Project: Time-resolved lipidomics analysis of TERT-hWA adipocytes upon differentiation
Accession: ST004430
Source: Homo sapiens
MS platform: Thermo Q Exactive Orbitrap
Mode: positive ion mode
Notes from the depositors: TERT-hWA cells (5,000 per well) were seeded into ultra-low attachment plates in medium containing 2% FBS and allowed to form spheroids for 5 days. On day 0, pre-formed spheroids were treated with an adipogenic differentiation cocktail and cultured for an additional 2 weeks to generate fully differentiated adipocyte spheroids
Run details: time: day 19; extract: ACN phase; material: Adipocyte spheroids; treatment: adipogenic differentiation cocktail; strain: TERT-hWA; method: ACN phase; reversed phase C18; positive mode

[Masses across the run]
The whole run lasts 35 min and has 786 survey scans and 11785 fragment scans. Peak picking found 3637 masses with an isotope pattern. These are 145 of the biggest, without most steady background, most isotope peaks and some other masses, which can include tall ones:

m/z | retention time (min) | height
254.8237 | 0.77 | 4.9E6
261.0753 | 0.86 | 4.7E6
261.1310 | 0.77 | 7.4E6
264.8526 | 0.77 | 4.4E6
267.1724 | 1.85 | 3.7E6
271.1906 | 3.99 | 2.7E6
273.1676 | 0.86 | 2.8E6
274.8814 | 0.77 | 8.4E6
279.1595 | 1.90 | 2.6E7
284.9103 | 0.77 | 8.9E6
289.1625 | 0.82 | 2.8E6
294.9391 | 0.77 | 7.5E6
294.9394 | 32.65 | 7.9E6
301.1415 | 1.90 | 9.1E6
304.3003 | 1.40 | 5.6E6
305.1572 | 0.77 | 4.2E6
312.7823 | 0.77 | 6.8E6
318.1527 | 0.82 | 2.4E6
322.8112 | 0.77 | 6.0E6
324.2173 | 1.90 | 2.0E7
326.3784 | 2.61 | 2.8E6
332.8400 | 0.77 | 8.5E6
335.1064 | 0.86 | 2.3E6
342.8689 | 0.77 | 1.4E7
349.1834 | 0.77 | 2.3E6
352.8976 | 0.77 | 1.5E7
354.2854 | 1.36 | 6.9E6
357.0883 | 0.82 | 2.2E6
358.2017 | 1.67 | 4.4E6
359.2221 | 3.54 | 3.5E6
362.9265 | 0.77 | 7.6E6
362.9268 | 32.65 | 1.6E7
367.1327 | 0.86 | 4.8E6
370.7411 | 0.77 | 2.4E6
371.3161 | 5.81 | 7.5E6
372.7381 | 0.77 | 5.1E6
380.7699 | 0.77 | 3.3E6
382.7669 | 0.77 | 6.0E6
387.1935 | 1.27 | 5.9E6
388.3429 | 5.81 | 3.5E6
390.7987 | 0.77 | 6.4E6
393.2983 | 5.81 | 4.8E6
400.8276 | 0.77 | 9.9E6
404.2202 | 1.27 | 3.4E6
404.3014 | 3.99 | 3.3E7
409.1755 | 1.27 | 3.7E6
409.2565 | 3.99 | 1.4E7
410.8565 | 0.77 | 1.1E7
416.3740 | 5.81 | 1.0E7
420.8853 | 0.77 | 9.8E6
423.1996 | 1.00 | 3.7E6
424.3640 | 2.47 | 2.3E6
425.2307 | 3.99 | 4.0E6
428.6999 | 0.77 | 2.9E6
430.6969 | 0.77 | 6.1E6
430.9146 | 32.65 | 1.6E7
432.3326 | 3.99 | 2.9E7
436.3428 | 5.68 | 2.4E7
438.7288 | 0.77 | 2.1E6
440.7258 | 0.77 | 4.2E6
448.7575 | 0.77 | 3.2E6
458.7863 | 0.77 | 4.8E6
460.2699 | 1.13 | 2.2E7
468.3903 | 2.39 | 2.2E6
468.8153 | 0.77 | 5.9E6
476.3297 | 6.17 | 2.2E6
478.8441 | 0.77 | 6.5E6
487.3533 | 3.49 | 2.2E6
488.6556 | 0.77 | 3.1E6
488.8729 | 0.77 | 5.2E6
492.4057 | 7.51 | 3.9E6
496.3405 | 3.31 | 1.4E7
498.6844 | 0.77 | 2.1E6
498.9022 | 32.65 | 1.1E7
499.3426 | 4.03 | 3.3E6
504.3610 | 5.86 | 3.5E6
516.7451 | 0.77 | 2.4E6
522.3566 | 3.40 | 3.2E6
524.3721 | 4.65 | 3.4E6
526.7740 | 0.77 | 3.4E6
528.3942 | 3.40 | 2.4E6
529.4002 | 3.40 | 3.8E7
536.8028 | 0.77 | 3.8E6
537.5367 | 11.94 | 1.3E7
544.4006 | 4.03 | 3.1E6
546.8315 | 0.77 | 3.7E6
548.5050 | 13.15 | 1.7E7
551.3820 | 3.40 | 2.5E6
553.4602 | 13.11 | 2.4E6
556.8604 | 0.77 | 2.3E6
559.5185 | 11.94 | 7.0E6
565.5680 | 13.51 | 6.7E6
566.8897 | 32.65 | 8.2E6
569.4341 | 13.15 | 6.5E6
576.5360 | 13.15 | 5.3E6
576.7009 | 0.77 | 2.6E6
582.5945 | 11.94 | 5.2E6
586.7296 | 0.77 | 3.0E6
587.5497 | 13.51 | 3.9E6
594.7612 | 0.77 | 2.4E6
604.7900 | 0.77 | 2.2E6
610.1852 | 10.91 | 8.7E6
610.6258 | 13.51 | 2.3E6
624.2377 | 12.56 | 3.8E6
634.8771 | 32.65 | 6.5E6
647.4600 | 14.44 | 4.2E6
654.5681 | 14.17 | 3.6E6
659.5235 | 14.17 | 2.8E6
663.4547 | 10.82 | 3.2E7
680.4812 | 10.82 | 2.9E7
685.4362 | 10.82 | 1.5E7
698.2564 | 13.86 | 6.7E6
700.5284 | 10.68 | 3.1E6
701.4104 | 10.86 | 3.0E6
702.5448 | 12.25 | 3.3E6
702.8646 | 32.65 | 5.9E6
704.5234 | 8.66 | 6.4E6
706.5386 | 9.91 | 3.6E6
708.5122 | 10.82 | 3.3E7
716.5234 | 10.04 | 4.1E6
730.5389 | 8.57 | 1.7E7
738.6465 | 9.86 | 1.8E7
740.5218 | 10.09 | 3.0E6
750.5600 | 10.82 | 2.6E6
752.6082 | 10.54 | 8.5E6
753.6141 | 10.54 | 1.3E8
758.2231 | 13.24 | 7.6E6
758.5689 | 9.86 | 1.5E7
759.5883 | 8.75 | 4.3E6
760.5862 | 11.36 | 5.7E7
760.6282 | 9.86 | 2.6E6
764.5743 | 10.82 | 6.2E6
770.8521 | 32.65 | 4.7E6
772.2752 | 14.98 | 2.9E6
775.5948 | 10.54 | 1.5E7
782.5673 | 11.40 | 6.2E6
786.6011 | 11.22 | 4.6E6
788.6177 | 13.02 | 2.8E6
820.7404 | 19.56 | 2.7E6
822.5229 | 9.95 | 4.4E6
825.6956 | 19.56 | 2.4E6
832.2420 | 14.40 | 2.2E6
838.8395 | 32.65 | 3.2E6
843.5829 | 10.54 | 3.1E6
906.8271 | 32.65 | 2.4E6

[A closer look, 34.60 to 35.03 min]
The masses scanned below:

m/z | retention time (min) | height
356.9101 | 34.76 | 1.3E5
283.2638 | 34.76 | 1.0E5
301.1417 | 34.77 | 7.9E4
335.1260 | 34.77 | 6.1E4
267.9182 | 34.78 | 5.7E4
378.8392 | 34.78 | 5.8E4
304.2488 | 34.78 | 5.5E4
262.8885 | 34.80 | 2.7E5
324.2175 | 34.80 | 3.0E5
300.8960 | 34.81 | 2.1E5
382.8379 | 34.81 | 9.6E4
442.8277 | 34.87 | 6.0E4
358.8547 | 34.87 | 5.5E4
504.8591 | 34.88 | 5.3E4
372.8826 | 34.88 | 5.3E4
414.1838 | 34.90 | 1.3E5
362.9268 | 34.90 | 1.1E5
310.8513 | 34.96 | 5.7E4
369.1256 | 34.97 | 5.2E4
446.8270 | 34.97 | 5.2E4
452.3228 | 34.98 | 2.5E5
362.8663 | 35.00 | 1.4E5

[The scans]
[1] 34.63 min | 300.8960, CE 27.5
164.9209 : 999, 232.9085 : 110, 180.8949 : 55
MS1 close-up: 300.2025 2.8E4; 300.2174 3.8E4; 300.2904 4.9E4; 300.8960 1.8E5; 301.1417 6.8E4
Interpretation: Likely inorganic or metal-containing ion.

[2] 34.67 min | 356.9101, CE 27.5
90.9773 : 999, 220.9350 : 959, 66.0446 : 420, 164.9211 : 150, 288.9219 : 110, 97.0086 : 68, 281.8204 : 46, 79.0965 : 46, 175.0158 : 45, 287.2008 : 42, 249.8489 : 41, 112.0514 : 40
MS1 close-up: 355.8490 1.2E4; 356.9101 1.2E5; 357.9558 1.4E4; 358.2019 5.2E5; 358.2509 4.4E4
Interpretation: Likely inorganic or metal-containing ion. A better scan would help confirm this.

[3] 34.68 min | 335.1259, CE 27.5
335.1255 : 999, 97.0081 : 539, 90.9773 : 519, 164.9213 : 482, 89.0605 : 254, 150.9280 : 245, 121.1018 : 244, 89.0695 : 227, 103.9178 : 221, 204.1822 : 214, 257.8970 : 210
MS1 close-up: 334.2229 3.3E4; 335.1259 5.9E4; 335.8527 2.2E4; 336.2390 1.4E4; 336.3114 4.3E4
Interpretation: Ion formula C19H20NaO4+; adduct and structure open. Another ion of the same compound would help confirm this. Some main peaks are unassigned, so the spectrum may be mixed.

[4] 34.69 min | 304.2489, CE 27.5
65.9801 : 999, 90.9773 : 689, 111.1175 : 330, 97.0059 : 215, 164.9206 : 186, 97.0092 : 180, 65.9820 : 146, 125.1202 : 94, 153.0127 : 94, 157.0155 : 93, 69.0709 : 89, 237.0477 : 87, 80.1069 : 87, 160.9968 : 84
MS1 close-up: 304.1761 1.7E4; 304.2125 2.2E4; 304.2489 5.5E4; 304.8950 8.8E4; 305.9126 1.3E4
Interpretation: Tentative composition C16H34NO4+. A better scan would help confirm this. Some main peaks are unassigned, so the spectrum may be mixed. The spectrum may be mixed.

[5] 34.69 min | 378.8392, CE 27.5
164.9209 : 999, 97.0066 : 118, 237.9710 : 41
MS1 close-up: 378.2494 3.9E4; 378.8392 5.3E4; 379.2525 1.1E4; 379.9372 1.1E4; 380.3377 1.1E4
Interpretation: Likely inorganic or metal-containing ion. A better scan would help confirm this.

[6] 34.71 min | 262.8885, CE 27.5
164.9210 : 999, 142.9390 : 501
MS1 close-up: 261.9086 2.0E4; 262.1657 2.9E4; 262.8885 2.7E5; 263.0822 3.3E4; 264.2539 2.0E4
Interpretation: Likely inorganic or metal-containing ion.

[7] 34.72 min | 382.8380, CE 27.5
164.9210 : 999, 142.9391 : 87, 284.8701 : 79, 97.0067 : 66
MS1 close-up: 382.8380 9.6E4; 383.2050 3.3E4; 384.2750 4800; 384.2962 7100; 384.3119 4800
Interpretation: Likely inorganic or metal-containing ion.

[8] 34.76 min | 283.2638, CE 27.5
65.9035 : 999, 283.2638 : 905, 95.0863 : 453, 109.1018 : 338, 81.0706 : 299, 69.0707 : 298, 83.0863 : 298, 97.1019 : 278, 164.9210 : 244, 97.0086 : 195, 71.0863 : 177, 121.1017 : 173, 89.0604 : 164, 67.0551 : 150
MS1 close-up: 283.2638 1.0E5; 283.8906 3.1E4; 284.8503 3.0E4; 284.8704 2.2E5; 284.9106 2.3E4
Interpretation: Ion C18H35O2+, likely [M+H]+ of C18H34O2; structure open.
Assigned peaks: m/z 283.2638 precursor | m/z 121.1017 C9H13+ | m/z 109.1018 C8H13+ | m/z 97.1019 C7H13+ | m/z 95.0863 C7H11+ | m/z 83.0863 C6H11+ | m/z 81.0706 C6H9+ | m/z 71.0863 C5H11+ | m/z 69.0707 C5H9+ | m/z 67.0551 C5H7+

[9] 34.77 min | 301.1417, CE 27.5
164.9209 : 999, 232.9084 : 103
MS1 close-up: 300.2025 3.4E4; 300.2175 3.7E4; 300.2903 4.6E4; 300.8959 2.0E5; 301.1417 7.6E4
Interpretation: Ion formula C16H22NaO4+; adduct and structure open. Another ion of the same compound would help confirm this. Some main peaks are unassigned, so the spectrum may be mixed. The spectrum may be mixed.

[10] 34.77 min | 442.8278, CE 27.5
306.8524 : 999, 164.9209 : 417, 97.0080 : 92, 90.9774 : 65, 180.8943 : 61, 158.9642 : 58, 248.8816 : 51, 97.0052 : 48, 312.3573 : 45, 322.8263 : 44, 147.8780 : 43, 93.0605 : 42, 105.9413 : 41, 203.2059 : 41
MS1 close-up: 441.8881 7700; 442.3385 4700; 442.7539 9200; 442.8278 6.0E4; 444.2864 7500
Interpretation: Likely inorganic or metal-containing ion.

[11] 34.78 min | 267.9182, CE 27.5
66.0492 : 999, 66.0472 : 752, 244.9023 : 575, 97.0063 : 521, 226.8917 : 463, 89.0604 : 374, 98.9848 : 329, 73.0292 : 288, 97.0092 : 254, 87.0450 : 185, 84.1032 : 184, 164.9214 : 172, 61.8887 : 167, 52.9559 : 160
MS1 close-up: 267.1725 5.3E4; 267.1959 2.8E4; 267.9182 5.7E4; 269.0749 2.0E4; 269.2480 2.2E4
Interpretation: Likely inorganic or metal-containing ion. A better scan would help confirm this. The spectrum may be mixed.

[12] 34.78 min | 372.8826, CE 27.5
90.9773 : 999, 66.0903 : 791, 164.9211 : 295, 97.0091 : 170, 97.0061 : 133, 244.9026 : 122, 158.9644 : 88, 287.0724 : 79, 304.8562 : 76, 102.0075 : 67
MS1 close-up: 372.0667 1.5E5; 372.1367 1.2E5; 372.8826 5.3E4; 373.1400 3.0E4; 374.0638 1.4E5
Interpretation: Likely inorganic or metal-containing ion. A better scan would help confirm this. The spectrum may be mixed.

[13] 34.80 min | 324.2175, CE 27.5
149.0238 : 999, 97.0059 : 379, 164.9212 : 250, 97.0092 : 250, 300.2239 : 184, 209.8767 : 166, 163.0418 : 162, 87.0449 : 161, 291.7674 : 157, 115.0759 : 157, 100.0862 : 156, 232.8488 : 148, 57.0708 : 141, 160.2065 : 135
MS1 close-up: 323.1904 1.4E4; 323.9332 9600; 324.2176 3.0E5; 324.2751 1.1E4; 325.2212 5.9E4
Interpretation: Tentative composition C18H30NO4+. Some main peaks are unassigned, so the spectrum may be mixed.

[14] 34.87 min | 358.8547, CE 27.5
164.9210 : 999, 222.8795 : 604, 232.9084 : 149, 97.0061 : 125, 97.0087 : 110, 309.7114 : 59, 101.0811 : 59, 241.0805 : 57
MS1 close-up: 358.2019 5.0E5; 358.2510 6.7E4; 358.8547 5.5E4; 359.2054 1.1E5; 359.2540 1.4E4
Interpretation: Likely inorganic or metal-containing ion. The spectrum may be mixed.

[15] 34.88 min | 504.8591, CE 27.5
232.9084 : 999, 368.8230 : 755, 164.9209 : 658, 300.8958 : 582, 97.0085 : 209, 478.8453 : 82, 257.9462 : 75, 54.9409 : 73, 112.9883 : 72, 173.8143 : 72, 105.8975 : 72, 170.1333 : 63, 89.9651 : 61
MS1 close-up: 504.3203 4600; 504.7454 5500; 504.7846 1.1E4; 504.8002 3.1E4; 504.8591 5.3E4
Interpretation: Likely inorganic or metal-containing ion.

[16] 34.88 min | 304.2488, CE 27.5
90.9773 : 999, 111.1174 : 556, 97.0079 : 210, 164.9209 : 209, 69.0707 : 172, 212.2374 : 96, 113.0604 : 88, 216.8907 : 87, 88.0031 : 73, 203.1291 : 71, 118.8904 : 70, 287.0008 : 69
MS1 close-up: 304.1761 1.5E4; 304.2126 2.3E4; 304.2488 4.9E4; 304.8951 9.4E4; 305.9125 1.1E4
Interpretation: Ion formula C16H34NO4+; adduct and structure open. A better scan would help confirm this. Some main peaks are unassigned, so the spectrum may be mixed. The spectrum may be mixed.

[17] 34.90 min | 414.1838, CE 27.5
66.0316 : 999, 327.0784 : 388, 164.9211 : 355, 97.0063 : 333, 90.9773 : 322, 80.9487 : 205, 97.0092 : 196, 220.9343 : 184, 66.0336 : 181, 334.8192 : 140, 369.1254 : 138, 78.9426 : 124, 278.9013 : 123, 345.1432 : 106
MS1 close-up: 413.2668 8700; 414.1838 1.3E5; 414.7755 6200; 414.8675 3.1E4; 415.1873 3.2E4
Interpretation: Neutral losses: C2H7N to 369.1254. Fragments with one fitting formula: 66.0336 C4H4N+. No confident formula. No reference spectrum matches.

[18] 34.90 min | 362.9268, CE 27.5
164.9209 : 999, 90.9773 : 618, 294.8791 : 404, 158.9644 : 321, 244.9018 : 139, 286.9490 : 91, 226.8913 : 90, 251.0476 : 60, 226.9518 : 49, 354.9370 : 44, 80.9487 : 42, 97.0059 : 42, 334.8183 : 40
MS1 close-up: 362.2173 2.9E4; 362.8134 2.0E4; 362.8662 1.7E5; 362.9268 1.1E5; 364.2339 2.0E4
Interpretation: Likely salt cluster ion. The spectrum may be mixed.

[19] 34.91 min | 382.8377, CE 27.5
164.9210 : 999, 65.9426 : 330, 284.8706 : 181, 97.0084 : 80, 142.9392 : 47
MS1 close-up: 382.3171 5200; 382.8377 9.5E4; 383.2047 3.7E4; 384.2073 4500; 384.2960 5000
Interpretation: Likely inorganic or metal-containing ion.

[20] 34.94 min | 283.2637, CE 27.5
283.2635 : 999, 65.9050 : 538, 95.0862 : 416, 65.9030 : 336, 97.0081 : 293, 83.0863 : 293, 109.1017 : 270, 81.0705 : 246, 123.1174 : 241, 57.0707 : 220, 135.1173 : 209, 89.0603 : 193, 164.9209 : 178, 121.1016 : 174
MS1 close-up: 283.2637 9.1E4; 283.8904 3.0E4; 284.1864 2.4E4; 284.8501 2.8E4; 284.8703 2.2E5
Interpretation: Ion C18H35O2+, likely [M+H]+ of C18H34O2; structure open.
Assigned peaks: m/z 283.2635 precursor | m/z 135.1173 C10H15+ | m/z 123.1174 C9H15+ | m/z 121.1016 C9H13+ | m/z 109.1017 C8H13+ | m/z 95.0862 C7H11+ | m/z 83.0863 C6H11+ | m/z 81.0705 C6H9+ | m/z 57.0707 C4H9+

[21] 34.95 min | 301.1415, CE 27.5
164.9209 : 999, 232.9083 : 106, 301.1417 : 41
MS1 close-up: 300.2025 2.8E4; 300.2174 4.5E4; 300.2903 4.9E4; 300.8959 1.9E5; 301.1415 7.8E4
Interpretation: Ion formula C16H22NaO4+; adduct and structure open. Another ion of the same compound would help confirm this. Some main peaks are unassigned, so the spectrum may be mixed. The spectrum may be mixed.

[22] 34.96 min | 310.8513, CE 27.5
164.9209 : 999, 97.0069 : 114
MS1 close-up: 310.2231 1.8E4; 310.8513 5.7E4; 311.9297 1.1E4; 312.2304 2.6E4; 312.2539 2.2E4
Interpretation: Likely inorganic or metal-containing ion.

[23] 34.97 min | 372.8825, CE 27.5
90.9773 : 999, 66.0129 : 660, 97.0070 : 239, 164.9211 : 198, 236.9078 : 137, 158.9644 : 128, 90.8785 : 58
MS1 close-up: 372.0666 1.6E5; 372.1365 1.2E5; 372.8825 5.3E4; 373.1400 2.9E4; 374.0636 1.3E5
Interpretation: Likely inorganic or metal-containing ion. The spectrum may be mixed.

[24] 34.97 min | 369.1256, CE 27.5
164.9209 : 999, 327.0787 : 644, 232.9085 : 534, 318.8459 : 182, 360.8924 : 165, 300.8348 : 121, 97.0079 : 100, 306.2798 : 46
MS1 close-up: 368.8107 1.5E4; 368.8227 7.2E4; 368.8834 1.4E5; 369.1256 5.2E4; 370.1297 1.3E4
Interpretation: Ion formula C21H22O4P+; adduct and structure open. A better scan would help confirm this. Some main peaks are unassigned, so the spectrum may be mixed. The spectrum may be mixed.

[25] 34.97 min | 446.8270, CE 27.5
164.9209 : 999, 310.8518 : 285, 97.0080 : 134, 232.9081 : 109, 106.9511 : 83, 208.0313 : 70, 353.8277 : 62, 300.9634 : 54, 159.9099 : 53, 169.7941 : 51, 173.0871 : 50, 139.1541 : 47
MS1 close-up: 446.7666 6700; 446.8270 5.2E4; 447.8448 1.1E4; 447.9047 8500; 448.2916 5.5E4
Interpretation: Likely inorganic or metal-containing ion.

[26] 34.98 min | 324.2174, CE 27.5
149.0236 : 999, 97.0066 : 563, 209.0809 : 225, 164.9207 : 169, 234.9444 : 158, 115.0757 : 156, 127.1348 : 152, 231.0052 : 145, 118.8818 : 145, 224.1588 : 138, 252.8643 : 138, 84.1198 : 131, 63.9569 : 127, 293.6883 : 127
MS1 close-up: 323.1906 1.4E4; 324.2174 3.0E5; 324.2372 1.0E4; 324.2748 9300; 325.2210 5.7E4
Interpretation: Tentative composition C18H30NO4+. Some main peaks are unassigned, so the spectrum may be mixed.

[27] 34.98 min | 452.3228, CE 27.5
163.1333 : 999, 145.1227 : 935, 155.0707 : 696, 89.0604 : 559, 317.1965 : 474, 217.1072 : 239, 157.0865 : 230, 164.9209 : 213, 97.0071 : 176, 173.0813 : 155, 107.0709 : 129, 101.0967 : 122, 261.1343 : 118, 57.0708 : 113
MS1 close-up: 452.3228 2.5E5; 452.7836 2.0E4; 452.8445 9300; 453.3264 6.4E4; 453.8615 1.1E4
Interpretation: Tentatively Bis[2-(2-butoxyethoxy)ethyl] hexandioate, CCCCOCCOCCOC(=O)CCCCC(=O)OCCOCCOCCCC (C22H42O8, [M+NH4]+).
Ranked candidates for C22H42O8 [M+NH4]+: 0.69 Bis[2-(2-butoxyethoxy)ethyl] hexandioate, CCCCOCCOCCOC(=O)CCCCC(=O)OCCOCCOCCCC | 0.31 none of these
Assigned peaks: m/z 217.1072 C10H17O5+ | m/z 173.0813 C8H13O4+ | m/z 163.1333 C8H19O3+ | m/z 157.0865 C8H13O3+ | m/z 155.0707 C8H11O3+ | m/z 145.1227 C8H17O2+ | m/z 107.0709 C4H11O3+ | m/z 101.0967 C6H13O+ | m/z 89.0604 C4H9O2+ | m/z 57.0708 C4H9+

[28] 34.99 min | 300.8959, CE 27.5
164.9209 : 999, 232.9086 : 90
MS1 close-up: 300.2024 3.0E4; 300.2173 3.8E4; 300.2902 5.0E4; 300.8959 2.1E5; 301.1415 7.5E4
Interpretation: Likely inorganic or metal-containing ion.

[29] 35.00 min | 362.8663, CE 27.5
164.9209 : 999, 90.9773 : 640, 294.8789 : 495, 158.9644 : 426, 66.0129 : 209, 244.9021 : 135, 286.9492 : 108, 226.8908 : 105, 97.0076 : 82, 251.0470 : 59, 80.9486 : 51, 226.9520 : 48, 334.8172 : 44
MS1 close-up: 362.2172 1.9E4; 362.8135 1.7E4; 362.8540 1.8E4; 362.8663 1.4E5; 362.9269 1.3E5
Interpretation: Likely inorganic or metal-containing ion. The spectrum may be mixed.

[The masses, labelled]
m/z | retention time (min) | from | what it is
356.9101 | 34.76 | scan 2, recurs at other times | probably an inorganic or metal-containing ion (perhaps background, or a peak's tail)
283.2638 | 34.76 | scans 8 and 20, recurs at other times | probably C18H34O2 [M+H]+ (perhaps background, or a peak's tail)
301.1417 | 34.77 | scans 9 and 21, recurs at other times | probably C16H22NaO4+ (the spectrum may be mixed) (perhaps background, or a peak's tail)
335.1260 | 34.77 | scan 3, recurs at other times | probably C19H20NaO4+ (the spectrum may be mixed) (perhaps background, or a peak's tail)
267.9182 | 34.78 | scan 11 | probably an inorganic or metal-containing ion
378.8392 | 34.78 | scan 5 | probably an inorganic or metal-containing ion
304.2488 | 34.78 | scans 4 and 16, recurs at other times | tentatively C16H34NO4+ (the spectrum may be mixed) (perhaps background, or a peak's tail)
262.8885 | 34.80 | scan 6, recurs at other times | probably an inorganic or metal-containing ion (perhaps background, or a peak's tail)
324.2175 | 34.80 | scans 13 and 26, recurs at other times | tentatively C18H30NO4+ (the spectrum may be mixed) (perhaps background, or a peak's tail)
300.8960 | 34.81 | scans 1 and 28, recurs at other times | probably an inorganic or metal-containing ion (perhaps background, or a peak's tail)
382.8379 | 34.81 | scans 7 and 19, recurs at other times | probably an inorganic or metal-containing ion (perhaps background, or a peak's tail)
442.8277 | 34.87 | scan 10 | probably an inorganic or metal-containing ion
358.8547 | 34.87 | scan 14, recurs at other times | probably an inorganic or metal-containing ion (perhaps background, or a peak's tail)
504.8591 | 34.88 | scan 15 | probably an inorganic or metal-containing ion
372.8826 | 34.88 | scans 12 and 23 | probably an inorganic or metal-containing ion
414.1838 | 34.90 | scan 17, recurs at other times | not assigned (perhaps background, or a peak's tail)
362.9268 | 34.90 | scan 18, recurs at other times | probably a salt cluster ion (perhaps background, or a peak's tail)
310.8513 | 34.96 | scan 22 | probably an inorganic or metal-containing ion
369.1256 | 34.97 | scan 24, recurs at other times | probably C21H22O4P+ (the spectrum may be mixed) (perhaps background, or a peak's tail)
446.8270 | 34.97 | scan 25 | probably an inorganic or metal-containing ion
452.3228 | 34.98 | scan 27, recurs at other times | tentatively Bis[2-(2-butoxyethoxy)ethyl] hexandioate, C22H42O8 [M+NH4]+, usually a lab contaminant (perhaps background, or a peak's tail)
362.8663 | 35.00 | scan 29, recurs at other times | probably an inorganic or metal-containing ion (perhaps background, or a peak's tail)